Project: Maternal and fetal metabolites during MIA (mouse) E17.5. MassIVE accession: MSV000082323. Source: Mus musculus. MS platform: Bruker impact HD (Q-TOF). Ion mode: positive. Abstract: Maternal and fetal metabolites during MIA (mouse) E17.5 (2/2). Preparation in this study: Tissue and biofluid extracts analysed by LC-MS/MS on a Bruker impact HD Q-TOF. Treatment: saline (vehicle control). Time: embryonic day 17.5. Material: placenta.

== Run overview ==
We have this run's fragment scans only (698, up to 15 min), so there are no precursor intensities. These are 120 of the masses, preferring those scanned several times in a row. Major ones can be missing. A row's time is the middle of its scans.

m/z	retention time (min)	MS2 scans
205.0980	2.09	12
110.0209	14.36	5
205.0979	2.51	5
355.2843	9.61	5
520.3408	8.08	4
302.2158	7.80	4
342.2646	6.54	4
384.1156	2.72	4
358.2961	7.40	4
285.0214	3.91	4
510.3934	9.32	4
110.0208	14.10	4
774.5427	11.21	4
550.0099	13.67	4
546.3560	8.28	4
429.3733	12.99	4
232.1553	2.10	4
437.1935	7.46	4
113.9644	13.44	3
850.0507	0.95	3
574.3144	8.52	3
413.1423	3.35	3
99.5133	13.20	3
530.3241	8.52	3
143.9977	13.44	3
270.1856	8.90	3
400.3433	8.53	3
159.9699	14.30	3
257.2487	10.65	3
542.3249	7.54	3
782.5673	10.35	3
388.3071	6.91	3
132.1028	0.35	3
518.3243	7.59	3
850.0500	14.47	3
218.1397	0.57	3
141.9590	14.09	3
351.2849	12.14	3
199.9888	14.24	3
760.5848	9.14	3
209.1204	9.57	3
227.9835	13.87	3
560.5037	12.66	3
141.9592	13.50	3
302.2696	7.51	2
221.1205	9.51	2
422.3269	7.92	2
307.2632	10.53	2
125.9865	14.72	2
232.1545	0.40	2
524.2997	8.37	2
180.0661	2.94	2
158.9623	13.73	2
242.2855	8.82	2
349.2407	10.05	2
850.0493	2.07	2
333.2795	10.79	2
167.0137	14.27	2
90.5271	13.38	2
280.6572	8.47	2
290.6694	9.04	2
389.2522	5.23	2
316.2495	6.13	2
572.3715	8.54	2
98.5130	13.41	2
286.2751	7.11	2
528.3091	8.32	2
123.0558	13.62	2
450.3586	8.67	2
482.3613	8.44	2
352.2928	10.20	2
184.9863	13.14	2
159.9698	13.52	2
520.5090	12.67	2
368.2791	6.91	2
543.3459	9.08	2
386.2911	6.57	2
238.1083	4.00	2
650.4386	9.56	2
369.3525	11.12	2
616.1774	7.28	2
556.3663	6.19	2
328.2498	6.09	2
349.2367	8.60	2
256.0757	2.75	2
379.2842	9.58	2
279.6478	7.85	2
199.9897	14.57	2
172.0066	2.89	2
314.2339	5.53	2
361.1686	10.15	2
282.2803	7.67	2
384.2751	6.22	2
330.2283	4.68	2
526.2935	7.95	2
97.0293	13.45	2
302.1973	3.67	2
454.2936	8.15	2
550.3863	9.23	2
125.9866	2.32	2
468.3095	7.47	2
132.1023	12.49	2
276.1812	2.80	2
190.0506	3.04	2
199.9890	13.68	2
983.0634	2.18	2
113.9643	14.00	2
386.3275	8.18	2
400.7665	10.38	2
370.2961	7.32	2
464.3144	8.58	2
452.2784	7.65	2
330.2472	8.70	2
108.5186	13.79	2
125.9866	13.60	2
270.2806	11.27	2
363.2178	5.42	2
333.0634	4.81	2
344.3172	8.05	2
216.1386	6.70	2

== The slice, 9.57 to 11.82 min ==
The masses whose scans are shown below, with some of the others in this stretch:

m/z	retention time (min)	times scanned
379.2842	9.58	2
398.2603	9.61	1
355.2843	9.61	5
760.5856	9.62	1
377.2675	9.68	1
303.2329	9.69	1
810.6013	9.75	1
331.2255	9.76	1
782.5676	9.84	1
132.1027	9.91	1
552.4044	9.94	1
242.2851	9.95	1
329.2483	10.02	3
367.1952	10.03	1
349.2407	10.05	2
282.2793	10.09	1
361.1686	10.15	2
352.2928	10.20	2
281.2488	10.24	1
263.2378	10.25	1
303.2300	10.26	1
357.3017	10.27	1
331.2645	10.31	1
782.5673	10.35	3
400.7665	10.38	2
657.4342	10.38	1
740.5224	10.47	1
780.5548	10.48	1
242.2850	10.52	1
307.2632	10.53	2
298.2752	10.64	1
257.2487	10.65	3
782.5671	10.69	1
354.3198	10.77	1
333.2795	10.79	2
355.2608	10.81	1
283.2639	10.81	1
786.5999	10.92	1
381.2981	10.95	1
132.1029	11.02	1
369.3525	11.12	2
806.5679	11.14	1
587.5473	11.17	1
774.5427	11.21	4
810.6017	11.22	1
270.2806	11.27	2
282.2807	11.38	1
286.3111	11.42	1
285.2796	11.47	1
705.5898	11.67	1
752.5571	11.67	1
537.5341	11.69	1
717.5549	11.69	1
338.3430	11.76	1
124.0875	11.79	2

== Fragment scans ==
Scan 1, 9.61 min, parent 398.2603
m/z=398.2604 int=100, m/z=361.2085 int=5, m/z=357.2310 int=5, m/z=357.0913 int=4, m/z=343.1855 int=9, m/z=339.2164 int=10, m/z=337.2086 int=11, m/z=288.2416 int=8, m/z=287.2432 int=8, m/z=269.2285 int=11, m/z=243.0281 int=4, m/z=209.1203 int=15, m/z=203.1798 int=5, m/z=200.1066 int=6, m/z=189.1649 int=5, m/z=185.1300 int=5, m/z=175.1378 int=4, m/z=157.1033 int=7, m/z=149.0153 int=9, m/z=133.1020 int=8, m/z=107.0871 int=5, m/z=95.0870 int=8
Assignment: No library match. Formula: undetermined. Small ions: 133.1020 C10H13+.

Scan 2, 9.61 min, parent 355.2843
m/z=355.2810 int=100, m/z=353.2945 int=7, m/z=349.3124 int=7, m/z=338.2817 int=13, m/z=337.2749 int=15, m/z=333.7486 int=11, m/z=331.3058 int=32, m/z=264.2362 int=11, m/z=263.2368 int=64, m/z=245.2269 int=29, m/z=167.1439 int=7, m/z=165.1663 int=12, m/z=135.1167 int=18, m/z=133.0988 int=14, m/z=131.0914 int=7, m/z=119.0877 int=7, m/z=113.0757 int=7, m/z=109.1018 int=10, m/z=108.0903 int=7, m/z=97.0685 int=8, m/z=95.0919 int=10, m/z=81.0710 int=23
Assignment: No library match. Formula: undetermined. Losses from the precursor: H2O to 337.2749. Small ions: 167.1439 C11H19O+, 135.1167 C10H15+, 109.1018 C8H13+.

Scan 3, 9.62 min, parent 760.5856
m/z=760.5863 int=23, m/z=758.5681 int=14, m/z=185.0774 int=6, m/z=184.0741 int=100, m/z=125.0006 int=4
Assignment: phosphatidylcholine; PC 34:1; C42H82NO8P; [M+H]+.
Assigned peaks: 184.0741: C5H15NO4P+; 760.5863: C42H83NO8P+ (precursor)

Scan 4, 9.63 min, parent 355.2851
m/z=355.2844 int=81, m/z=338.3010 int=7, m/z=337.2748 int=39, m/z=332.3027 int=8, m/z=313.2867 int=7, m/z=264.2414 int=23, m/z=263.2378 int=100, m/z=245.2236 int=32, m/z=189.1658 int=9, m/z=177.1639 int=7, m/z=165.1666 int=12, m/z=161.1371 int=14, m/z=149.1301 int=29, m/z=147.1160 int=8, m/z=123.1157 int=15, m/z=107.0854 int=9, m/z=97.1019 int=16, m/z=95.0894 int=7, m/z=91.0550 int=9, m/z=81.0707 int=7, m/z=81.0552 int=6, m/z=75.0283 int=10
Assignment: Likely the lipid MG 18:2 (C21H38O4, [M+H]+).
Assigned peaks: 81.0707: C6H9+; 91.0550: C7H7+; 97.1019: C7H13+; 107.0854: C8H11+; 177.1639: C13H21+ (C8H18O4 lost); 263.2378: C18H31O+ (C3H8O3 lost); 337.2748: C21H37O3+ (H2O lost); 355.2844: C21H39O4+ (precursor)

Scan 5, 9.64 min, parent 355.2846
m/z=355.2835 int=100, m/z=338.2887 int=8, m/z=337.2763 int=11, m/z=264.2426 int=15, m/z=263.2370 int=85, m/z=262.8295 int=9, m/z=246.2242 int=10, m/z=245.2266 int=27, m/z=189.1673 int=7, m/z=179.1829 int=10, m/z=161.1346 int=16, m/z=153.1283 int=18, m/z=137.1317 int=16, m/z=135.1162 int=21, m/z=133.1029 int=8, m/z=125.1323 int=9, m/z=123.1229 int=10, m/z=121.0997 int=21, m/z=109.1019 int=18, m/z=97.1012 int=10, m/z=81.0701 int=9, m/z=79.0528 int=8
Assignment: A weak lead: MG 18:2, C21H38O4, [M+H]+.
Assigned peaks: 81.0701: C6H9+; 97.1012: C7H13+; 109.1019: C8H13+; 125.1323: C9H17+; 153.1283: C10H17O+; 245.2266: C18H29+; 263.2370: C18H31O+ (C3H8O3 lost); 337.2763: C21H37O3+ (H2O lost); 355.2835: C21H39O4+ (precursor)

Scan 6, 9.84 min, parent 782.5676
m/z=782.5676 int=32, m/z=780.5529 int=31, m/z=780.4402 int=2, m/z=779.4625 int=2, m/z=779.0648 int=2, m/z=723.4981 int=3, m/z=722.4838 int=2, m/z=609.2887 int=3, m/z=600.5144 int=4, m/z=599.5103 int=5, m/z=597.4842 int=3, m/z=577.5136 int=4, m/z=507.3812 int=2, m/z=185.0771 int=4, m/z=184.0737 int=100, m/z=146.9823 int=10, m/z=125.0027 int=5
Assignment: Ion formula probably C44H81NO8P+. Likely class: Glycerophospholipids.
Assigned peaks: 184.0737: C5H15NO4P+; 782.5676: C44H81NO8P+ (precursor)

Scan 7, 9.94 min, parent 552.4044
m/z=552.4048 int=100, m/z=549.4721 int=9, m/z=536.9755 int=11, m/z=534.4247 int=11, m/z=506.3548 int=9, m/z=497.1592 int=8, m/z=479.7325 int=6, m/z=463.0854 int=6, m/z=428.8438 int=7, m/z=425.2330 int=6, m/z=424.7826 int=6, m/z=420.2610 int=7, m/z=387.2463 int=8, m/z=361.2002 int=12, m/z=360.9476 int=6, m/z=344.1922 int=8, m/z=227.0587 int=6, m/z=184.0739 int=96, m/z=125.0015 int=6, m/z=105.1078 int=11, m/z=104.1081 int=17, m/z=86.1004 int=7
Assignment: Lipid: LPC 20:0 (C28H58NO7P, [M+H]+).
Assigned peaks: 104.1081: C5H14NO+; 184.0739: C5H15NO4P+; 552.4048: C28H59NO7P+ (precursor)

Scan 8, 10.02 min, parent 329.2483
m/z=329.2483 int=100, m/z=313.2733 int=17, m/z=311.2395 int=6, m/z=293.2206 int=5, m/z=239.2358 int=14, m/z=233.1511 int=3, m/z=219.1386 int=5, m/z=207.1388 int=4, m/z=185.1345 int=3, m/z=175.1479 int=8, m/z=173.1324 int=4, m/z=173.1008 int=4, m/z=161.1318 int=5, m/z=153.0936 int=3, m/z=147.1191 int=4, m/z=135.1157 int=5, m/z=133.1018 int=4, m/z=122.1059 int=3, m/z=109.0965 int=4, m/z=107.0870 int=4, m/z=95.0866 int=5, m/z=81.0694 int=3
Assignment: The ion is C22H33O2+. This scan alone may not settle the call.

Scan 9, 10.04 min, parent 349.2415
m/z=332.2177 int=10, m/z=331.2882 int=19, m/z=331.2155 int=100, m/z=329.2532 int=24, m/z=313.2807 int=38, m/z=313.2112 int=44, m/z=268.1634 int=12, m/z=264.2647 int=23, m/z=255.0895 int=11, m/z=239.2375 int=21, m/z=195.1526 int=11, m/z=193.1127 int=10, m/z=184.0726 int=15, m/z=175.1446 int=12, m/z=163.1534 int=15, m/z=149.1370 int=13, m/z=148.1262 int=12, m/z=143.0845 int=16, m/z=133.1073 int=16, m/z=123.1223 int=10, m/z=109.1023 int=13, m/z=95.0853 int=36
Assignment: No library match. Formula: undetermined. Small ions: 109.1023 C8H13+, 95.0853 C7H11+.

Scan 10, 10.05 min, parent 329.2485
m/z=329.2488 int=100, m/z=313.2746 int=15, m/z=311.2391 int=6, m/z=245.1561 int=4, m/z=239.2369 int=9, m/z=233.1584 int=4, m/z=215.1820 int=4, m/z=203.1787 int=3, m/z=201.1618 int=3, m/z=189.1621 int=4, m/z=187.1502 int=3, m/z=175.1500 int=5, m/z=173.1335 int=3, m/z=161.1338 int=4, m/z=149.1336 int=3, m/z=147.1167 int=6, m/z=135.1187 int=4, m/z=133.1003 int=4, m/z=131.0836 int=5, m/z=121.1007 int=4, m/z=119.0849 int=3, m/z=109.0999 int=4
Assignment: The ion is C22H33O2+. This scan alone may not settle the call.

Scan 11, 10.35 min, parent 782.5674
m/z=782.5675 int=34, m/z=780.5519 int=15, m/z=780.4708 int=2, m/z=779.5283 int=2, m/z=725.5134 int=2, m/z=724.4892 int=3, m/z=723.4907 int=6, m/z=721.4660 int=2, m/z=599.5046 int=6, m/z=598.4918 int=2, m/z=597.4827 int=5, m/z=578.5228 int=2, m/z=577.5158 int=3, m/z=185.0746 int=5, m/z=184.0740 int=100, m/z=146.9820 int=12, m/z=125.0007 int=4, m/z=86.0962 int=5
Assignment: The ion is C42H82NNaO8P+. Likely class: Glycerophospholipids. This scan alone may not settle the call.
Assigned peaks: 86.0962: C5H12N+; 146.9820: C2H5NaO4P+; 782.5675: C42H82NNaO8P+ (precursor)

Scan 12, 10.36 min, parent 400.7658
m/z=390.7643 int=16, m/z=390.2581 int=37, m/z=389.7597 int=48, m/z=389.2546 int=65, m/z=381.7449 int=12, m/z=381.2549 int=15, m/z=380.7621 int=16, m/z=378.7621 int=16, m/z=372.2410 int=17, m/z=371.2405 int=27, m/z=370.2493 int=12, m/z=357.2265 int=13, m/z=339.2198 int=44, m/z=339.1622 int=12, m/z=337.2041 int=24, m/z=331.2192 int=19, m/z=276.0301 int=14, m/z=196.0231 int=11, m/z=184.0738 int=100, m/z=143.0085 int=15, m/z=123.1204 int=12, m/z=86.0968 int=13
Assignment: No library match. Formula: undetermined. Small ions: 86.0968 C5H12N+.

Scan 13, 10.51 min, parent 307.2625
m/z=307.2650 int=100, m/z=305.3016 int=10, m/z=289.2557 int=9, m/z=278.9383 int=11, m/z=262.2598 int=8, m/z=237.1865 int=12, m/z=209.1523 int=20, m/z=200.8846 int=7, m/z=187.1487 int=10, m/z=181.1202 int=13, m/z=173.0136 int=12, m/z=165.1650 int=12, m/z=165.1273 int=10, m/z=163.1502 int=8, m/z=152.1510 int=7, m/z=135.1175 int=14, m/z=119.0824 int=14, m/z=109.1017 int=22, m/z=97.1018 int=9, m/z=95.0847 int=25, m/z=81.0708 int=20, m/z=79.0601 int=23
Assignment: The ion is C20H35O2+. This scan alone may not settle the call.

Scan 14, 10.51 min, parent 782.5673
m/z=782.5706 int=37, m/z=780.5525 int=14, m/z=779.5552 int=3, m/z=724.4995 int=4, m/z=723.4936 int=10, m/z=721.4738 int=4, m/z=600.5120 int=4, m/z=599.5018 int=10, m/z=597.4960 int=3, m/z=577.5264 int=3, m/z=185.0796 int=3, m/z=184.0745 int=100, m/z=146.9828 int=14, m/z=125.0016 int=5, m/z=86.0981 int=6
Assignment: The ion is C42H82NNaO8P+. Likely class: Glycerophospholipids.
Assigned peaks: 146.9828: C2H5NaO4P+; 599.5018: C37H68NaO4+ (C5H14NO4P lost); 723.4936: C39H73NaO8P+ (C3H9N lost); 782.5706: C42H82NNaO8P+ (precursor)

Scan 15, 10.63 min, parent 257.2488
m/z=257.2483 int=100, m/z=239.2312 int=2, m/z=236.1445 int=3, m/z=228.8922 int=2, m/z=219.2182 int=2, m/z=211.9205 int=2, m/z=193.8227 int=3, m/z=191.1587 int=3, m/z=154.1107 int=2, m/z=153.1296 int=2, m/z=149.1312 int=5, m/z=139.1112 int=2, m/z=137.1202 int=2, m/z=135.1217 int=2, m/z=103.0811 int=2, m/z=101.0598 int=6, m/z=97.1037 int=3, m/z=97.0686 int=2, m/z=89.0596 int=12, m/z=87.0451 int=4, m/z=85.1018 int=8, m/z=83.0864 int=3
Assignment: Ion formula probably C16H33O2+.

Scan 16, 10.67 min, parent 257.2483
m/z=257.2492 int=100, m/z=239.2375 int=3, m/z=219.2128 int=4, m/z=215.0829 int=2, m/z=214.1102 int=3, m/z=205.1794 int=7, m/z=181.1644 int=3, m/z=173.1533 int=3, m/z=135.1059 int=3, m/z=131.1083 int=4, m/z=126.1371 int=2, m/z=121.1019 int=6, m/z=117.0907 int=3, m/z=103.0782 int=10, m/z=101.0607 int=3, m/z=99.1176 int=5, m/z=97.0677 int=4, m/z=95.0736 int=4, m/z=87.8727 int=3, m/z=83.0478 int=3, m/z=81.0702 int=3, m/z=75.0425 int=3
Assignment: Likely formula C16H32O2 ([M+H]+, ion C16H33O2+).

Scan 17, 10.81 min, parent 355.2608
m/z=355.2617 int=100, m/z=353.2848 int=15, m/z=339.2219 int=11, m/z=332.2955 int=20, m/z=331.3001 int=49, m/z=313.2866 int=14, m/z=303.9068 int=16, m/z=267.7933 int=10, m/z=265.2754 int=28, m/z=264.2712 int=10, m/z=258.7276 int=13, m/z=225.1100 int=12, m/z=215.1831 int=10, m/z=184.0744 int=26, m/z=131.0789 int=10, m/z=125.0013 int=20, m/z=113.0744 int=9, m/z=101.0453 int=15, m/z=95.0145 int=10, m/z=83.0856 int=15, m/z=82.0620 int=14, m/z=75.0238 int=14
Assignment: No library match. Formula: undetermined. Small ions: 83.0856 C6H11+.

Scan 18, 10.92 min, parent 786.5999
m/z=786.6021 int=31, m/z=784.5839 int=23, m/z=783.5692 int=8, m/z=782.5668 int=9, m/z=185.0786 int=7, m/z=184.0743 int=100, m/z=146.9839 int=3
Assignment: The ion is C44H85NO8P+. Likely class: Glycerophospholipids. This scan alone may not settle the call.
Assigned peaks: 184.0743: C5H15NO4P+; 786.6021: C44H85NO8P+ (precursor)

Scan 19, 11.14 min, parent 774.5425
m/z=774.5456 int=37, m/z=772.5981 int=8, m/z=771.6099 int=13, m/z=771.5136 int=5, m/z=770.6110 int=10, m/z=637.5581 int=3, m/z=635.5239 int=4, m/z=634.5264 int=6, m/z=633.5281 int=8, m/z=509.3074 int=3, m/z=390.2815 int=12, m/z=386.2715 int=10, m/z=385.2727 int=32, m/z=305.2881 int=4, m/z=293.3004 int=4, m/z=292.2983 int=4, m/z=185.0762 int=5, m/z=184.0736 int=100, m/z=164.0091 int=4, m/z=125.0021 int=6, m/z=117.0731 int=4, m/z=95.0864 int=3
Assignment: Ion formula probably C45H77NO7P+. Likely class: Glycerophospholipids.
Assigned peaks: 184.0736: C5H15NO4P+; 385.2727: C18H42O6P+; 386.2715: C24H36NO3+; 390.2815: C27H36NO+; 633.5281: C43H69O3+ (C2H8NO4P lost); 774.5456: C45H77NO7P+ (precursor)

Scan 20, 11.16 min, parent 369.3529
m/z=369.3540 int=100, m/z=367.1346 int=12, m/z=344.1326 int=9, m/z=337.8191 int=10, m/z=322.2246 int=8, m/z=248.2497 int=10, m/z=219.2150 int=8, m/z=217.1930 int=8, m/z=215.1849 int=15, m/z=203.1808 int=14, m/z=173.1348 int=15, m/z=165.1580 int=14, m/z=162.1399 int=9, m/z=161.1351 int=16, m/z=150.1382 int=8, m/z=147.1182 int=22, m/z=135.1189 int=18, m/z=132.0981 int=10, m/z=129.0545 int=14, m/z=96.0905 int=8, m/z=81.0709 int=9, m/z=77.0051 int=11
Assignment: The ion is C27H45+. This scan alone may not settle the call.

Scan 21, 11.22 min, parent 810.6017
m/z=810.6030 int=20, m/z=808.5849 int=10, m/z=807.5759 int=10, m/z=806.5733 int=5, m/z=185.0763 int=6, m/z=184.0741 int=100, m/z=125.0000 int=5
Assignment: PC 38:4, C46H84NO8P, [M+H]+; phosphatidylcholine by its class-specific fragments.
Assigned peaks: 125.0000: C2H6O4P+; 184.0741: C5H15NO4P+; 810.6030: C46H85NO8P+ (precursor)

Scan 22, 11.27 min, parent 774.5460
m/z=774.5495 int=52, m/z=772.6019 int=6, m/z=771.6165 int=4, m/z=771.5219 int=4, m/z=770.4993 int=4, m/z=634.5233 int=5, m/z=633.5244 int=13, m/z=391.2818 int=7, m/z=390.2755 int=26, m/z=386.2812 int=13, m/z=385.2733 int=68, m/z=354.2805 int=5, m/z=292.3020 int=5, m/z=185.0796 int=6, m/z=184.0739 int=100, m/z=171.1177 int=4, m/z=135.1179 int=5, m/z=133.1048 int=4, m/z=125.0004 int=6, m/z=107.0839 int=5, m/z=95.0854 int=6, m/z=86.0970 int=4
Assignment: The ion is C45H77NO7P+. Likely class: Glycerophospholipids. This scan alone may not settle the call.
Assigned peaks: 86.0970: C5H12N+; 95.0854: C7H11+; 125.0004: C2H6O4P+; 135.1179: C10H15+; 184.0739: C5H15NO4P+; 292.3020: C20H38N+; 354.2805: C24H36NO+; 386.2812: C25H38O3+•; 634.5233: C42H68NO3+ (C3H9O4P lost); 774.5495: C45H77NO7P+ (precursor)

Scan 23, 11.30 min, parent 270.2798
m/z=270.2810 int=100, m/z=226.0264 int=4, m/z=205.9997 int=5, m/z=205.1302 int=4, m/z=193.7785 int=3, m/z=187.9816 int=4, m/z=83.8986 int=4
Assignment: Ion formula probably C17H36NO+. This scan alone may not settle the call.

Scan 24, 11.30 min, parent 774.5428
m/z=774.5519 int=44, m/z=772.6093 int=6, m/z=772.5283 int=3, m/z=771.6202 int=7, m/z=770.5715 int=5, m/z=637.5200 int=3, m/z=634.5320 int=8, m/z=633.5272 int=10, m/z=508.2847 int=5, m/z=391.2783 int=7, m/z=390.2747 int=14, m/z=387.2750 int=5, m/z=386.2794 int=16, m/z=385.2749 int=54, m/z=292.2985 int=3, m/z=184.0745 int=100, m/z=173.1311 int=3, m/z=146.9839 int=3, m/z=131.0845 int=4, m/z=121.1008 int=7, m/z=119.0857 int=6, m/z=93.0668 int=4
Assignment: The ion is C45H77NO7P+. Likely class: Glycerophospholipids.
Assigned peaks: 119.0857: C9H11+; 121.1008: C9H13+; 184.0745: C5H15NO4P+; 385.2749: C25H37O3+; 508.2847: C27H43NO6P+; 633.5272: C43H69O3+ (C2H8NO4P lost); 774.5519: C45H77NO7P+ (precursor)

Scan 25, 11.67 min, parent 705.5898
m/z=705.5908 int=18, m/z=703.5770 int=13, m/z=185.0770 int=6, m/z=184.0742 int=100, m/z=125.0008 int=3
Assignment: The ion is C39H82N2O6P+. Likely class: Sphingolipids.
Assigned peaks: 184.0742: C5H15NO4P+; 705.5908: C39H82N2O6P+ (precursor)

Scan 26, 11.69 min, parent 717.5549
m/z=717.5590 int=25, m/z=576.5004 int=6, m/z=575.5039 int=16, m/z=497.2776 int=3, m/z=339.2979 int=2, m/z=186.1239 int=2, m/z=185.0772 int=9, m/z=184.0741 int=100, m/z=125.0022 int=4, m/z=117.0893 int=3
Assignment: Ion formula probably C39H78N2O7P+.
Assigned peaks: 184.0741: C5H15NO4P+; 576.5004: C36H66NO4+; 717.5590: C39H78N2O7P+ (precursor)

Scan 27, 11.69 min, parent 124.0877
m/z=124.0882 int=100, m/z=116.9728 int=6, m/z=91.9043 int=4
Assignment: Ion formula probably C6H10N3+. This scan alone may not settle the call.

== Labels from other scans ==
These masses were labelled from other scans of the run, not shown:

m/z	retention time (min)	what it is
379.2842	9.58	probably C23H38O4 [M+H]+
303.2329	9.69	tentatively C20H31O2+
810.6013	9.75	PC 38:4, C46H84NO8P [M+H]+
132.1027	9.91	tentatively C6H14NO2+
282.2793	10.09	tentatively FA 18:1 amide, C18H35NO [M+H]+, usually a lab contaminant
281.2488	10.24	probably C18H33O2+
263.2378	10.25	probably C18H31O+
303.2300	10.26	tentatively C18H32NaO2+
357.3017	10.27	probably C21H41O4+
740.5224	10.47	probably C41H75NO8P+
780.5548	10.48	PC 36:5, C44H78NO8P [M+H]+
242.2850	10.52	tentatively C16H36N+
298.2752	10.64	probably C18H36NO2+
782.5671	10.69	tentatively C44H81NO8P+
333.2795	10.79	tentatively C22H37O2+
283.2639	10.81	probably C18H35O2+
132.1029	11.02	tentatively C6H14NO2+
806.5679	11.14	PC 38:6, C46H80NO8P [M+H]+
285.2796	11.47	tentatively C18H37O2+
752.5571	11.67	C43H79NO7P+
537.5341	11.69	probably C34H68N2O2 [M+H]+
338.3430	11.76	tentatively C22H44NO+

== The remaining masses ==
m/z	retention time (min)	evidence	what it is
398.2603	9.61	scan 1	not assigned
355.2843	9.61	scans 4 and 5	likely MG 18:2, C21H38O4 [M+H]+
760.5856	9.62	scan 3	PC 34:1, C42H82NO8P [M+H]+
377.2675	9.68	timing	probably [M+Na]+ of the molecule that gives 355.2843 (likely MG 18:2)
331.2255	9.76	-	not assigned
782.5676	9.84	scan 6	tentatively C44H81NO8P+
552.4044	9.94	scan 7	LPC 20:0, C28H58NO7P [M+H]+
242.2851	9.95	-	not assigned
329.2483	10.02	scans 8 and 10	probably C22H33O2+
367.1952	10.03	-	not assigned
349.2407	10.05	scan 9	not assigned
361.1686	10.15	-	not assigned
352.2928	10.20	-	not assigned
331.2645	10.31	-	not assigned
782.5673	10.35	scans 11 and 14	probably C42H82NNaO8P+
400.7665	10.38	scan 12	not assigned
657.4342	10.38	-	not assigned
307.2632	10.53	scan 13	probably C20H35O2+
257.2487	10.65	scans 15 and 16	probably C16H32O2 [M+H]+
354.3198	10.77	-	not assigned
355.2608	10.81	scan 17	not assigned
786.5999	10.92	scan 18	probably C44H85NO8P+
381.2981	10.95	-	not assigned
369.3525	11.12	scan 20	probably C27H45+
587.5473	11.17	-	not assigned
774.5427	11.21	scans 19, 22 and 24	tentatively C45H77NO7P+
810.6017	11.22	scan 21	PC 38:4, C46H84NO8P [M+H]+
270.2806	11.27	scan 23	tentatively C17H36NO+
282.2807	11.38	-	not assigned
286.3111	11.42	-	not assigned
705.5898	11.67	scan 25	C39H82N2O6P+
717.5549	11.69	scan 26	tentatively C39H78N2O7P+
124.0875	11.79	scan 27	tentatively C6H10N3+

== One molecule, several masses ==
- At 9.61 min, 2 masses probably come from one molecule, likely MG 18:2 (C21H38O4): 355.2843 [M+H]+ and 377.2675 [M+Na]+.